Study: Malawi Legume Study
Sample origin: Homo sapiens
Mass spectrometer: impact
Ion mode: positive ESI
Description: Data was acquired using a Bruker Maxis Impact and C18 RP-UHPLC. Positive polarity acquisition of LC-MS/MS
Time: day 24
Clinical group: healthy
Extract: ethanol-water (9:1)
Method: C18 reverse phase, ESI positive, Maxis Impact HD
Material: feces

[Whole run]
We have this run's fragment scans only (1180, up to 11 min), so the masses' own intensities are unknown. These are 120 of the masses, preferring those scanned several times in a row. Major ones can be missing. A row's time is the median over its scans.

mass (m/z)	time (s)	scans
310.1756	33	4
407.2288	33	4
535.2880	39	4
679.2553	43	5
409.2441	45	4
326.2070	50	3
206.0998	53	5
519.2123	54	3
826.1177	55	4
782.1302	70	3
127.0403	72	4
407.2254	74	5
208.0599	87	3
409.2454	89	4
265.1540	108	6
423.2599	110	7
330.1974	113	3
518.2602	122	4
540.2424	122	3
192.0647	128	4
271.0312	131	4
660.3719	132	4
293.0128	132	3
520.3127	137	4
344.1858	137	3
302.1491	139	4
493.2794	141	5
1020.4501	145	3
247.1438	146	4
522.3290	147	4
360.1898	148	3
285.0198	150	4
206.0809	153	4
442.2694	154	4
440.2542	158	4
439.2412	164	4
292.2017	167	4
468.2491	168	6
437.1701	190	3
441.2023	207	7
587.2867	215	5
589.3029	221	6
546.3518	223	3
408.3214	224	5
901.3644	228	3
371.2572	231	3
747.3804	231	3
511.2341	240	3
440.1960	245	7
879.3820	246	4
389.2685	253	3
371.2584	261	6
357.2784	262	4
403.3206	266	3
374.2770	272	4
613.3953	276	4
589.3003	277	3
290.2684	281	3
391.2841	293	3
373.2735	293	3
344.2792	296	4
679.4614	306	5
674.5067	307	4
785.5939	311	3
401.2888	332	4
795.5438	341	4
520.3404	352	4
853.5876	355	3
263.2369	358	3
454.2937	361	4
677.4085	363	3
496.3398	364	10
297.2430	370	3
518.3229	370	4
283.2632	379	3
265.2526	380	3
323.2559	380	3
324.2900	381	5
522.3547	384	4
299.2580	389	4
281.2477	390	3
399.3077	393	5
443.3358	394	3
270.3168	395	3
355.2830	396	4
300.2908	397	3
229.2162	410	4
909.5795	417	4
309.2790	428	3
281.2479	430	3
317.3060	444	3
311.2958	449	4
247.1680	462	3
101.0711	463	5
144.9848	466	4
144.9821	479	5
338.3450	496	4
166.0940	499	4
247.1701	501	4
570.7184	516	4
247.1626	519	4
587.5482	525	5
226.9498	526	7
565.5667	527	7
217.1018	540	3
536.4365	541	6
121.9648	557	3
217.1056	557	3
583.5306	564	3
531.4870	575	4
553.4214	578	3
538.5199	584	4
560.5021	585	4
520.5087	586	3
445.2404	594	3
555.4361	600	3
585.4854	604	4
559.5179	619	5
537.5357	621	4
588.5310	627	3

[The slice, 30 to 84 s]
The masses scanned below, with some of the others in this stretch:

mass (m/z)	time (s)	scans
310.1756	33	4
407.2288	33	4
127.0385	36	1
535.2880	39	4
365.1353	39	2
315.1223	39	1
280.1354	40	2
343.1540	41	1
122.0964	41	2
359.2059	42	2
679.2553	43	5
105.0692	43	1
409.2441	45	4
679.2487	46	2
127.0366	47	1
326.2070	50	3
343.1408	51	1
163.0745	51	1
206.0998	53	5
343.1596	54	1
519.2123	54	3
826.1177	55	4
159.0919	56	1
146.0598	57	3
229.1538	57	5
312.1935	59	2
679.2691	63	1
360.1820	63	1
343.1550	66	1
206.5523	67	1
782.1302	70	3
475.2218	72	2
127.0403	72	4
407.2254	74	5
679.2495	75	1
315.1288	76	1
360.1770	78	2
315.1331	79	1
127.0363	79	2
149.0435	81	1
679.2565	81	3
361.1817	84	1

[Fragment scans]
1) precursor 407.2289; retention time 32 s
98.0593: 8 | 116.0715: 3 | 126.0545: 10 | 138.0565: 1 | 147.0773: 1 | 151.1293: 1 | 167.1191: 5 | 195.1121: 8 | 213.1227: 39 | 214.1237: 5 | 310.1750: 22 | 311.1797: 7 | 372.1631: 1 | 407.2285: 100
Ion C20H31N4O5+, likely [M+H]+ of C20H30N4O5; structure open. Estimated probability 0.97.
Annotated peaks:
- 98.0593 C5H8NO+
- 116.0715 C5H10NO2+
- 126.0545 C6H8NO2+
- 195.1121 C10H15N2O2+
- 213.1227 C10H17N2O3+
- 310.1750 C15H24N3O4+ (loss of C5H7NO)
Candidates for C20H30N4O5 [M+H]+, with the chance of each:
- 22% O=C(O)C1CCCN1C(=O)C1CCCN1C(=O)C1CCCN1C(=O)C1CCCN1 (in silico)
- 4% O=C(OC(=O)C1CCCN1C(=O)C1CCCN1)C1CCCN1C(=O)C1CCCN1
- 74% none of these

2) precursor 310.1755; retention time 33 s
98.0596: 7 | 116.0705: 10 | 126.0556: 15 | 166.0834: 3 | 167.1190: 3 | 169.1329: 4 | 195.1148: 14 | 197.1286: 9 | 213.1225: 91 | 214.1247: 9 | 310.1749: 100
[M+H]+ of C15H23N3O4; probably Pro-Pro-Pro, O=C(O)C1CCCN1C(=O)C1CCCN1C(=O)C1CCCN1 or a near isomer. Estimated probability 0.75.
Annotated peaks:
- 98.0596 C5H8NO+
- 116.0705 C5H10NO2+
- 126.0556 C6H8NO2+
- 197.1286 C10H17N2O2+
- 213.1225 C10H17N2O3+ (loss of C5H7NO)
- 310.1749 C15H24N3O4+ precursor

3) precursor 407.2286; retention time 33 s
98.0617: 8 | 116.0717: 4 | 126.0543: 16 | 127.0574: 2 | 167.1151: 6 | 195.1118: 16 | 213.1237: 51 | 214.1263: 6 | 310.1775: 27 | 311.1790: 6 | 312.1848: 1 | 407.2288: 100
Ion C20H31N4O5+, likely [M+H]+ of C20H30N4O5; structure open. Estimated probability 0.98.
Annotated peaks:
- 126.0543 C6H8NO2+
- 195.1118 C10H15N2O2+
- 213.1237 C10H17N2O3+
- 407.2288 C20H31N4O5+ precursor
Candidates for C20H30N4O5 [M+H]+, with the chance of each:
- 22% O=C(O)C1CCCN1C(=O)C1CCCN1C(=O)C1CCCN1C(=O)C1CCCN1 (in silico)
- 4% O=C(OC(=O)C1CCCN1C(=O)C1CCCN1)C1CCCN1C(=O)C1CCCN1
- 74% none of these

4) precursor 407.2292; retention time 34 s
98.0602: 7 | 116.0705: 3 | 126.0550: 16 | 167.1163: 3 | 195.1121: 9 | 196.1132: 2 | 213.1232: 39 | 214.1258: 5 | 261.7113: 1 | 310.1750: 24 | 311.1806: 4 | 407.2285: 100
Ion C20H31N4O5+, likely [M+H]+ of C20H30N4O5; structure open. Estimated probability 0.98.
Annotated peaks:
- 98.0602 C5H8NO+
- 116.0705 C5H10NO2+
- 126.0550 C6H8NO2+
- 195.1121 C10H15N2O2+
- 213.1232 C10H17N2O3+
- 310.1750 C15H24N3O4+ (loss of C5H7NO)
- 407.2285 C20H31N4O5+ precursor
Candidates for C20H30N4O5 [M+H]+, with the chance of each:
- 22% O=C(O)C1CCCN1C(=O)C1CCCN1C(=O)C1CCCN1C(=O)C1CCCN1 (in silico)
- 4% O=C(OC(=O)C1CCCN1C(=O)C1CCCN1)C1CCCN1C(=O)C1CCCN1
- 74% none of these

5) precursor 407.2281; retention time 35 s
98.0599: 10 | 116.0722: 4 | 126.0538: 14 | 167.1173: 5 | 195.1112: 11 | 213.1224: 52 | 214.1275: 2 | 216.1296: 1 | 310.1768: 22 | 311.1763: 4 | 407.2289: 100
Ion C20H31N4O5+, likely [M+H]+ of C20H30N4O5; structure open. Estimated probability 0.98.
Annotated peaks:
- 98.0599 C5H8NO+
- 167.1173 C9H15N2O+
- 195.1112 C10H15N2O2+
- 213.1224 C10H17N2O3+
- 310.1768 C15H24N3O4+ (loss of C5H7NO)
- 311.1763 C19H23N2O2+
- 407.2289 C20H31N4O5+ precursor
Candidates for C20H30N4O5 [M+H]+, with the chance of each:
- 22% O=C(O)C1CCCN1C(=O)C1CCCN1C(=O)C1CCCN1C(=O)C1CCCN1 (in silico)
- 4% O=C(OC(=O)C1CCCN1C(=O)C1CCCN1)C1CCCN1C(=O)C1CCCN1
- 74% none of these

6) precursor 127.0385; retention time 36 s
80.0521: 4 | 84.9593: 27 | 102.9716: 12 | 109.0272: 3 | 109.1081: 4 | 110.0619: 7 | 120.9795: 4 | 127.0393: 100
Reads as inorganic or metal-containing ion. Estimated probability 0.80.

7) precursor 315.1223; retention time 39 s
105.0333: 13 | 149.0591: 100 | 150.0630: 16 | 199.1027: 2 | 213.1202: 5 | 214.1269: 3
[M+H]+ of C18H18O5, probably Diethylene glycol dibenzoate, O=C(OCCOCCOC(=O)c1ccccc1)c1ccccc1. Estimated probability 0.84.
Annotated peaks:
- 105.0333 C7H5O+ benzoyl
- 149.0591 C9H9O2+
Candidates for C18H18O5 [M+H]+, with the chance of each:
- 84% Diethylene glycol dibenzoate, O=C(OCCOCCOC(=O)c1ccccc1)c1ccccc1
- 16% none of these

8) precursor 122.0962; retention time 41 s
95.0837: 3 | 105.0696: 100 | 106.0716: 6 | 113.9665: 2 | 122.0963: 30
Ion formula C8H12N+; adduct and structure open. Estimated probability 1.00. Likely class: Benzene and substituted derivatives.
Annotated peaks:
- 105.0696 C8H9+ (loss of NH3)
- 122.0963 C8H12N+ precursor

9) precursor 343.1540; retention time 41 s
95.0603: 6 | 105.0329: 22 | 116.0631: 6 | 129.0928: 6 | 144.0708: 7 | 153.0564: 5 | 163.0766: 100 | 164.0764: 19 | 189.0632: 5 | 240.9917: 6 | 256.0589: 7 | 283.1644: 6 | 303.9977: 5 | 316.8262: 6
Ion formula C20H23O5+; adduct and structure open.

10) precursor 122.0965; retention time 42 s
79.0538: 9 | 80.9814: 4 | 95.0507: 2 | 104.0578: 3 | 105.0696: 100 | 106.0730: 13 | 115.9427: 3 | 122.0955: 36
Ion formula C8H12N+; adduct and structure open. Estimated probability 1.00.
Annotated peaks:
- 79.0538 C6H7+ (loss of C2H5N)
- 105.0696 C8H9+ (loss of NH3)
- 122.0955 C8H12N+ precursor

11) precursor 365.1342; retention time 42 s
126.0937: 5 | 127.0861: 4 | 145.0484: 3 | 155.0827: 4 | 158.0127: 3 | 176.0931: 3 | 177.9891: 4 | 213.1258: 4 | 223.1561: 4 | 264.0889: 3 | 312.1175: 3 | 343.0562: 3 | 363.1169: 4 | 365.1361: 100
Best ion formula, uncertain: C20H22NaO5+. Another ion of the same compound would help confirm this.

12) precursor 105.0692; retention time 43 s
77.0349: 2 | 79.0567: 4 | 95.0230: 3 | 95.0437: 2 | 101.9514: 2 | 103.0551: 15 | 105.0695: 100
Ion formula C8H9+; adduct and structure open. A better scan would help confirm this.

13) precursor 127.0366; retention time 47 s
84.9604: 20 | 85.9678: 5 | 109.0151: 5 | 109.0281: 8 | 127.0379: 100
Reads as inorganic or metal-containing ion. A better scan would help confirm this. Estimated probability 0.66.

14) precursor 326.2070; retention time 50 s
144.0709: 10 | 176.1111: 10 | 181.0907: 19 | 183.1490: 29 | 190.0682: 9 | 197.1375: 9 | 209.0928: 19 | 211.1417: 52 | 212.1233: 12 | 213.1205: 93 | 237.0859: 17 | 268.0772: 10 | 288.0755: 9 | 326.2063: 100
Ion C16H28N3O4+, likely [M+H]+ of C16H27N3O4; structure open. Much of the strong signal is not assigned to this ion.

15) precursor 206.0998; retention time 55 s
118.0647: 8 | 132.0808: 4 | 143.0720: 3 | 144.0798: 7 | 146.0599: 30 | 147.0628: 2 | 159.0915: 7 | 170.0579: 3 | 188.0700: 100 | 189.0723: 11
By mass alone: 118.0647 C8H8N+.

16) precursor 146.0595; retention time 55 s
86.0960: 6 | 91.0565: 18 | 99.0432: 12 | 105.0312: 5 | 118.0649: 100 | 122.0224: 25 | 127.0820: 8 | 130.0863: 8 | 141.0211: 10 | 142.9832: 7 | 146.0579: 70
Mass differences fit CO to 118.0649. By mass alone: 118.0649 C8H8N+. Tentative formulas, best first: C9H8NO+, score 0.22.

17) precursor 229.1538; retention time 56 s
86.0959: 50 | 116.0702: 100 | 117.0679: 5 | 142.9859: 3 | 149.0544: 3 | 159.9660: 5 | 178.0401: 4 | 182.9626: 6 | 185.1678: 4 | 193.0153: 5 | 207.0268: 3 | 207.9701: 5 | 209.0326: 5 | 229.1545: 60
Best ion formula, uncertain: C11H21N2O3+. Estimated probability 0.54.
Annotated peaks:
- 86.0959 C5H12N+
- 116.0702 C5H10NO2+
- 229.1545 C11H21N2O3+ precursor
Candidates for C11H20N2O3 [M+H]+, with the chance of each:
- 30% H-Ile-Pro-OH, CCC(C)C(N)C(=O)N1CCCC1C(=O)O
- 5% Leucylproline, CC(C)CC(N)C(=O)N1CCCC1C(=O)O
- 65% none of these

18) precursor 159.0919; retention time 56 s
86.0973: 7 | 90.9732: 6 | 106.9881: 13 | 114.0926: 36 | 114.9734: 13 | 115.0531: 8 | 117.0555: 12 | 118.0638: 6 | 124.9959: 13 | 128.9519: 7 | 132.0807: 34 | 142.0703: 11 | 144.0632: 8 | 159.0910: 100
Ion C10H11N2+, likely [M+H]+ of C10H10N2; structure open.

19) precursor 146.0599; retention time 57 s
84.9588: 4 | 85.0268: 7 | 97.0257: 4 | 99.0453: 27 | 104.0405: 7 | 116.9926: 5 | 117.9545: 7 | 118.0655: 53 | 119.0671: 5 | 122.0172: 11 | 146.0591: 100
Ion formula C9H8NO+; adduct and structure open.

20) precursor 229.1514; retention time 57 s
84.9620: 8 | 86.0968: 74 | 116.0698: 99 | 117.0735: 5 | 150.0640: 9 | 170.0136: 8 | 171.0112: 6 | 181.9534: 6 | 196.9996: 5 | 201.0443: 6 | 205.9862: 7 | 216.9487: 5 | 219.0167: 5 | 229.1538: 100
By mass alone: 86.0968 C5H12N+. Commonly read as 86.0968 (leucine or isoleucine immonium), though other structures fit.

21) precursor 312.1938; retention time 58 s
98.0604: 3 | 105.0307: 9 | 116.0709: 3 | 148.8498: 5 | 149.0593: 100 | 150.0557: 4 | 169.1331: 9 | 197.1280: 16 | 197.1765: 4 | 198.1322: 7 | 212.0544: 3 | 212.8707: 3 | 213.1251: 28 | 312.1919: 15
[M+H]+ of C15H25N3O4; probably Val-pro-pro, CC(C)C(N)C(=O)N1CCCC1C(=O)N1CCCC1C(=O)O or a near isomer. Estimated probability 0.80.
Annotated peaks:
- 149.0593 C9H9O2+
- 169.1331 C9H17N2O+
- 197.1280 C10H17N2O2+
- 213.1251 C13H15N3+•
- 312.1919 C15H26N3O4+ precursor

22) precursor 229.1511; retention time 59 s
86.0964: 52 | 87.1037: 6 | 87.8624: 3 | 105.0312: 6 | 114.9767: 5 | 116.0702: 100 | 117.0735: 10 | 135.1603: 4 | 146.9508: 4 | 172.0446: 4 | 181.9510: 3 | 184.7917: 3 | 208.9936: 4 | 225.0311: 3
By mass alone: 86.0964 C5H12N+. Commonly read as 86.0964 (leucine or isoleucine immonium), though other structures fit.

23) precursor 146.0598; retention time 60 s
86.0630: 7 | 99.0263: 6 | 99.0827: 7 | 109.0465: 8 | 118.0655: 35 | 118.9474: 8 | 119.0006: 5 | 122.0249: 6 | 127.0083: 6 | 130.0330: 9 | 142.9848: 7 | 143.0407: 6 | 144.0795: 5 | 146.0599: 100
Ion formula C9H8NO+; adduct and structure open.

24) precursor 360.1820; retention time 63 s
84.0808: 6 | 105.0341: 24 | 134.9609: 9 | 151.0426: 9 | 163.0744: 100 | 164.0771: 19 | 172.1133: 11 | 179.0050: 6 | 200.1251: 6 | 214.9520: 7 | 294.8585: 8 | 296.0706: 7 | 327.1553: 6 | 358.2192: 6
Best ion formula, uncertain: C20H26NO5+. A better scan would help confirm this. Estimated probability 0.77.
Annotated peaks:
- 84.0808 C5H10N+
- 105.0341 C7H5O+
- 163.0744 C10H11O2+
Candidates for C20H22O5 [M+NH4]+, with the chance of each:
- 10% Di(propylene glycol) dibenzoate, CC(COCC(C)OC(=O)c1ccccc1)OC(=O)c1ccccc1
- 90% none of these

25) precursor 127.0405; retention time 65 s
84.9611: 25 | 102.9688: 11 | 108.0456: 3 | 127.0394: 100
Reads as inorganic or metal-containing ion. A better scan would help confirm this. Estimated probability 0.75.

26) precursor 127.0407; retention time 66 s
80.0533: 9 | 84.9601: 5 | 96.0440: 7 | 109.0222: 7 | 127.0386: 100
Reads as inorganic or metal-containing ion. A better scan would help confirm this. Estimated probability 0.73.

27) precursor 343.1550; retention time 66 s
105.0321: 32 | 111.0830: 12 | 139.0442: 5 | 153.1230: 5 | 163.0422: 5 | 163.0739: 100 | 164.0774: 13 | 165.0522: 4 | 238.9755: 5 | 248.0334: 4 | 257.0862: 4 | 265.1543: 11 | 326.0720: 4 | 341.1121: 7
Ion formula C20H23O5+; adduct and structure open. A better scan would help confirm this.

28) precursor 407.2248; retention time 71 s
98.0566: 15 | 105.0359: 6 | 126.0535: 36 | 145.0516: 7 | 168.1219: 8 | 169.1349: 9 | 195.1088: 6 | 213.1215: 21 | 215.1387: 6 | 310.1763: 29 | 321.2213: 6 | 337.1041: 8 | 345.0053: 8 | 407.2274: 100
Not annotated.

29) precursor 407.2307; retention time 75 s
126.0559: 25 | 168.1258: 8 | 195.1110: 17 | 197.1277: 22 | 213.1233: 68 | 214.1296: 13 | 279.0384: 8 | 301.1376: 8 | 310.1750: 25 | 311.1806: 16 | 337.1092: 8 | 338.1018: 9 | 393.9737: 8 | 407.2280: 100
By mass alone: 126.0559 C6H8NO2+.

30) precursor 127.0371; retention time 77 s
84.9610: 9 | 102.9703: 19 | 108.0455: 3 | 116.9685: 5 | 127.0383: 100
Reads as inorganic or metal-containing ion. A better scan would help confirm this. Estimated probability 0.68.

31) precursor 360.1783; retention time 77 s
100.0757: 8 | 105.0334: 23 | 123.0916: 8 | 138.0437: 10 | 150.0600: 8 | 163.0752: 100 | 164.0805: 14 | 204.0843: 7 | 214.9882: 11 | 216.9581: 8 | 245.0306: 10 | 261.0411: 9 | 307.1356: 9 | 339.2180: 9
Tentatively Di(propylene glycol) dibenzoate, CC(COCC(C)OC(=O)c1ccccc1)OC(=O)c1ccccc1 (C20H22O5, [M+NH4]+). Estimated probability 0.56. Likely class: Benzene and substituted derivatives. A better scan would help confirm this.
Annotated peaks:
- 105.0334 C7H5O+
- 163.0752 C10H11O2+
Candidates for C20H22O5 [M+NH4]+, with the chance of each:
- 56% Di(propylene glycol) dibenzoate, CC(COCC(C)OC(=O)c1ccccc1)OC(=O)c1ccccc1
- 10% 2-(2-benzoyloxypropoxy)propyl benzoate, CC(COC(=O)c1ccccc1)OCC(C)OC(=O)c1ccccc1
- 5% 2-(1-benzoyloxypropan-2-yloxy)propyl benzoate, CC(COC(=O)c1ccccc1)OC(C)COC(=O)c1ccccc1
- 4% 3-(3-benzoyloxypropoxy)propyl benzoate, O=C(OCCCOCCCOC(=O)c1ccccc1)c1ccccc1
- 25% none of these

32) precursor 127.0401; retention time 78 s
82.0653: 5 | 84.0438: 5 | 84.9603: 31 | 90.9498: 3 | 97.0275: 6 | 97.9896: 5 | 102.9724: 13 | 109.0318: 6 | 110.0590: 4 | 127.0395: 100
Best ion formula, uncertain: C6H7O3+.

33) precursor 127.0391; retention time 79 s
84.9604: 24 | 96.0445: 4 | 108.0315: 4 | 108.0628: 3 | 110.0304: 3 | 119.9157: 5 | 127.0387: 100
Best ion formula, uncertain: C6H7O3+. A better scan would help confirm this.

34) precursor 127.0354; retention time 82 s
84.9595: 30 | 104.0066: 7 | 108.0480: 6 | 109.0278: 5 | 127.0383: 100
Reads as inorganic or metal-containing ion. A better scan would help confirm this. Estimated probability 0.54.

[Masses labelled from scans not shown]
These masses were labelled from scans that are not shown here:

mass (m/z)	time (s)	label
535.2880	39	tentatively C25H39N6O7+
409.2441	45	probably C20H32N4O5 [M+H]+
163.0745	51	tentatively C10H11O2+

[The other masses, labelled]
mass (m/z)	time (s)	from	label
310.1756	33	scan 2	likely Pro-Pro-Pro or an isomer, C15H23N3O4 [M+H]+
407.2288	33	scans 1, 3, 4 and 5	probably C20H30N4O5 [M+H]+
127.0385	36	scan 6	probably an inorganic or metal-containing ion
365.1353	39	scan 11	tentatively C20H22NaO5+
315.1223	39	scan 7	likely Diethylene glycol dibenzoate, C18H18O5 [M+H]+, usually a lab contaminant
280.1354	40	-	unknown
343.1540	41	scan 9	probably C20H23O5+
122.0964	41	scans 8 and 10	C8H12N+
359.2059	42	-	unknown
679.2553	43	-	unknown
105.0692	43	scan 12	probably C8H9+
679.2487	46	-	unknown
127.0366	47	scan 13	probably an inorganic or metal-containing ion
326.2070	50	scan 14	probably C16H27N3O4 [M+H]+ (the spectrum may be mixed)
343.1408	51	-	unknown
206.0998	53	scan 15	unknown
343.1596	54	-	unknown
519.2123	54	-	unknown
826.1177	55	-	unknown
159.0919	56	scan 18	probably C10H10N2 [M+H]+
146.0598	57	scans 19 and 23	probably C9H8NO+
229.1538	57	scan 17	tentatively C11H21N2O3+
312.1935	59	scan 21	likely Val-pro-pro or an isomer, C15H25N3O4 [M+H]+
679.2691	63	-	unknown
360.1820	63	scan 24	tentatively C20H26NO5+
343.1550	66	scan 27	probably C20H23O5+
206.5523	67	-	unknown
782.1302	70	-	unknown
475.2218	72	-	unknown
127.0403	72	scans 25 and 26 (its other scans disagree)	probably an inorganic or metal-containing ion
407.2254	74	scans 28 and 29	unknown
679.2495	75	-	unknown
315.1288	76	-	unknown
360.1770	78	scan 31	tentatively Di(propylene glycol) dibenzoate, C20H22O5 [M+NH4]+, usually a lab contaminant
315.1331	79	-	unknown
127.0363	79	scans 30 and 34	probably an inorganic or metal-containing ion
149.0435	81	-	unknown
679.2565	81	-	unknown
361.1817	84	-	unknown